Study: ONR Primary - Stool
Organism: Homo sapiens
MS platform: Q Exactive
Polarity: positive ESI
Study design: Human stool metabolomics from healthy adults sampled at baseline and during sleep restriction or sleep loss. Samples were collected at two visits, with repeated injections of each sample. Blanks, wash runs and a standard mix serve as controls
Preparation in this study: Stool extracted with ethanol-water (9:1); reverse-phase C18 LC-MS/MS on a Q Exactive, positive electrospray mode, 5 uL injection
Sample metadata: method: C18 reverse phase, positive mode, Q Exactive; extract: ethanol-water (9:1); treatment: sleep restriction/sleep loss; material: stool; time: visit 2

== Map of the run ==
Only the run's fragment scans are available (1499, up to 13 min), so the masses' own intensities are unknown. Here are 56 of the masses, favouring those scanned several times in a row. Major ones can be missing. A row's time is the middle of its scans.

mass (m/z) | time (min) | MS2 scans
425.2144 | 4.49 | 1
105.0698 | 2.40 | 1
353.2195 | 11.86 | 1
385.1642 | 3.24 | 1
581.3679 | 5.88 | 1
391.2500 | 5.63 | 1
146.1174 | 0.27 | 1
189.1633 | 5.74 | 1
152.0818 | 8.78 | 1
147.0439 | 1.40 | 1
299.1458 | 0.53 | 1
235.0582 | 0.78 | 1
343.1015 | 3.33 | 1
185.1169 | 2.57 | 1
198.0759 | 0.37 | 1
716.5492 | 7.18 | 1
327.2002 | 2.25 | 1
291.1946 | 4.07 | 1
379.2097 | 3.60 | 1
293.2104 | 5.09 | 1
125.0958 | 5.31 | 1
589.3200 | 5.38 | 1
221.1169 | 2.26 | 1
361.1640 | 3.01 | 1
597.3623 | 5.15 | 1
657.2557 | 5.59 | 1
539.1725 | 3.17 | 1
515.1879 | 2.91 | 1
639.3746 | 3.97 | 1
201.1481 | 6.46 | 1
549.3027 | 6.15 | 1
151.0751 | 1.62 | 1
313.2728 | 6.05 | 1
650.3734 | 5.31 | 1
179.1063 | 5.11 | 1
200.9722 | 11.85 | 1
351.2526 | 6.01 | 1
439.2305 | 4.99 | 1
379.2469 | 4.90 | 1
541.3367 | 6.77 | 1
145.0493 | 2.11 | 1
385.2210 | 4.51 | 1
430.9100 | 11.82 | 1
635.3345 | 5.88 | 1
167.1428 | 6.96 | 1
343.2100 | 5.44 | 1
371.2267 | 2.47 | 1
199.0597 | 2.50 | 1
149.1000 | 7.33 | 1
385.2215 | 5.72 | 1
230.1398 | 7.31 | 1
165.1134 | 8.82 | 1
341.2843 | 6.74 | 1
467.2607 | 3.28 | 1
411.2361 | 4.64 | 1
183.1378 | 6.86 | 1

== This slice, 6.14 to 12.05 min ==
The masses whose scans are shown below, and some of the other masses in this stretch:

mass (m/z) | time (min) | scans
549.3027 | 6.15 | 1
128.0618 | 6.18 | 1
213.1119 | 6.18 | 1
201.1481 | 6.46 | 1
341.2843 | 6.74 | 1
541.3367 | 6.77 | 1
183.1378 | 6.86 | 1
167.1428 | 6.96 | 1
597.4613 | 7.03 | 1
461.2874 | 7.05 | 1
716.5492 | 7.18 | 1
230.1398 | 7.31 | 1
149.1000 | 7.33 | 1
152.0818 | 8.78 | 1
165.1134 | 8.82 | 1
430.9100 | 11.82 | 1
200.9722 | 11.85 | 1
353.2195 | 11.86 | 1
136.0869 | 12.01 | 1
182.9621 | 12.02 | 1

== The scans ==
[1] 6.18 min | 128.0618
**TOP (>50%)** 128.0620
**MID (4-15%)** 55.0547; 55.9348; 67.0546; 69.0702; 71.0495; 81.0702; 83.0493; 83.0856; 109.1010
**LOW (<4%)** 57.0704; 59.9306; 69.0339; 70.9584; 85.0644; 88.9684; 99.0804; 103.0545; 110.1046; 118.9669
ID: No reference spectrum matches. Formula: undetermined. Low-mass fragments fit 67.0546 C5H7+.

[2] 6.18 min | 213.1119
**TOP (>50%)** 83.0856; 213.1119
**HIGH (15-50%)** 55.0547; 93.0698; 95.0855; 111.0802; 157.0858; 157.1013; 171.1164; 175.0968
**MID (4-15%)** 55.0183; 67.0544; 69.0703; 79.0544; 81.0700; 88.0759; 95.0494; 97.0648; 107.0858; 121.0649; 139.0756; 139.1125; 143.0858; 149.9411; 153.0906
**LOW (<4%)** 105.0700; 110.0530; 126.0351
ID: Ion C11H17O4+, likely [M+H]+ of C11H16O4; structure open. (p = 0.75).
Peaks:
  55.0183: C3H3O+
  55.0547: C4H7+
  67.0544: C5H7+
  69.0703: C5H9+
  79.0544: C6H7+
  81.0700: C6H9+
  83.0856: C6H11+
  93.0698: C7H9+
  95.0494: C6H7O+
  95.0855: C7H11+
  97.0648: C6H9O+
  105.0700: C8H9+
  107.0858: C8H11+
  111.0802: C7H11O+
  121.0649: C8H9O+ loss of C3H8O3
  139.0756: C8H11O2+ loss of C3H6O2
  139.1125: C9H15O+ loss of C2H2O3
  153.0906: C9H13O2+ loss of C2H4O2
  157.0858: C8H13O3+ loss of C3H4O
  175.0968: C8H15O4+ loss of C3H2
  213.1119: precursor
Chance of each structure:
  0.29 8-oxo-8-prop-2-ynoxyoctanoic acid, C#CCOC(=O)CCCCCCC(=O)O as [M+H]+
  0.07 8-(oxiran-2-ylmethoxy)-8-oxooctanoic acid, O=C(O)CCCCCCC(=O)OCC1CO1 as [M+H-H2O]+
  0.64 not listed

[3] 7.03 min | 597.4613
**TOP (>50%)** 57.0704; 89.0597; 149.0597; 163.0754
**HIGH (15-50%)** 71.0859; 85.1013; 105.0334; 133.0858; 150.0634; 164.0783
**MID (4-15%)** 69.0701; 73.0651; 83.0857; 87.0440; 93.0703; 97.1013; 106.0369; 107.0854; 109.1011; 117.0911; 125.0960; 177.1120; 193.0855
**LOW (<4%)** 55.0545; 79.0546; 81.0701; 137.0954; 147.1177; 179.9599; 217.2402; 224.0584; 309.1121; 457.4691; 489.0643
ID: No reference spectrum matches. Formula: undetermined. Low-mass fragments fit 133.0858 C6H13O3+, 107.0854 C8H11+, 97.1013 C7H13+, 89.0597 C4H9O2+, 87.0440 C4H7O2+, 85.1013 C6H13+, 83.0857 C6H11+, 73.0651 C4H9O+, 71.0859 C5H11+, 57.0704 C4H9+. Commonly read as 133.0858 (polyethylene glycol unit), 89.0597 (polyethylene glycol unit), though other structures fit.

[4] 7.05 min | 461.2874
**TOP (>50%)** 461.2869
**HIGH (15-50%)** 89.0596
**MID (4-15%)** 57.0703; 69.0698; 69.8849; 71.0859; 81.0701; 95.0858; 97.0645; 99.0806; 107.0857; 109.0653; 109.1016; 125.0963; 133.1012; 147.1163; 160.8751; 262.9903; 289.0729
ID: Ion formula probably C27H41O6+. A better scan would help confirm this. (p = 0.87).
Peaks:
  57.0703: C4H9+
  69.0698: C5H9+
  71.0859: C5H11+
  81.0701: C6H9+
  95.0858: C7H11+
  97.0645: C6H9O+
  99.0806: C6H11O+
  107.0857: C8H11+
  109.0653: C7H9O+
  109.1016: C8H13+
  125.0963: C8H13O+
  133.1012: C10H13+
  147.1163: C11H15+
  461.2869: precursor

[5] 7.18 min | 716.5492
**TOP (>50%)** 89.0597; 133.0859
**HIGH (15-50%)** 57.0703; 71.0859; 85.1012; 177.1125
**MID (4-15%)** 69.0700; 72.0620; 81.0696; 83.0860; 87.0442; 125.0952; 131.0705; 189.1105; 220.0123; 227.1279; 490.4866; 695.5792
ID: Tentatively CCCCCCCCCCCCCCOCCOCCOCCOCCOCCOCCOCCOCCOCCOCCOCCO or a related isomer (C36H74O12, [M+NH4]+). (p = 0.55).
Peaks:
  57.0703: C4H9+
  69.0700: C5H9+
  71.0859: C5H11+
  81.0696: C6H9+
  83.0860: C6H11+
  85.1012: C6H13+
  87.0442: C4H7O2+
  89.0597: C4H9O2+
  125.0952: C8H13O+
  131.0705: C6H11O3+
  133.0859: C6H13O3+
  177.1125: C8H17O4+
  227.1279: C12H19O4+

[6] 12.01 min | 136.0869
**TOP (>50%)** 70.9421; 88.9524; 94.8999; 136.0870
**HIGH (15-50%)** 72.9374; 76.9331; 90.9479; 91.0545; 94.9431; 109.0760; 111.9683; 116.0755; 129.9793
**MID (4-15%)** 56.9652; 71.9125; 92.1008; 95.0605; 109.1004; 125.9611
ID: Ion formula probably C7H10N3+. A better scan would help confirm this.

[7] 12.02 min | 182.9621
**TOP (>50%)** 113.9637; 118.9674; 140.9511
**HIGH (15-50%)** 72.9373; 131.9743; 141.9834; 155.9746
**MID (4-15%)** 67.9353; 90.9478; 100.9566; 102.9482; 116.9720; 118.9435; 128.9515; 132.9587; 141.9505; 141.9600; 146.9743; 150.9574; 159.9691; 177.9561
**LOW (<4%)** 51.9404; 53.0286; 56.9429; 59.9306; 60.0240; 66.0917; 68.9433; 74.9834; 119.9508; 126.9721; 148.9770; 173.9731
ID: Likely inorganic or metal-containing ion. (p = 0.80)

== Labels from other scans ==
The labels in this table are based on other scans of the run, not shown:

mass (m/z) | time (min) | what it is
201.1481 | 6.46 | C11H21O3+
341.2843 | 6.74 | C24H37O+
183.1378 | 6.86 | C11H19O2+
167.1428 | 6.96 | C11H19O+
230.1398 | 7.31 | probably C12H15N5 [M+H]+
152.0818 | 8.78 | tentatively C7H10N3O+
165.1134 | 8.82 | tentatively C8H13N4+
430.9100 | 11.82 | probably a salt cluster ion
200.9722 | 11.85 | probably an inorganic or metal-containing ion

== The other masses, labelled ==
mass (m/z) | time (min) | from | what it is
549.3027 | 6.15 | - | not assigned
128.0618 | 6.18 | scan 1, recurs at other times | not assigned (perhaps background, or a peak's tail)
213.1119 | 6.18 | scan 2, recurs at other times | probably C11H16O4 [M+H]+ (perhaps background, or a peak's tail)
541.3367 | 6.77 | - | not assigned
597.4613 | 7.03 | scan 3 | not assigned
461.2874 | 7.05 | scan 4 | tentatively C27H41O6+
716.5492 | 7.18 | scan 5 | tentatively CCCCCCCCCCCCCCOCCOCCOCCOCCOCCOCCOCCOCCOCCOCCOCCO or an isomer, C36H74O12 [M+NH4]+, usually a lab contaminant
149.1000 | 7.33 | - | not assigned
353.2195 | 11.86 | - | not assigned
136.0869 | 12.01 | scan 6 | tentatively C7H10N3+
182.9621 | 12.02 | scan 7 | probably an inorganic or metal-containing ion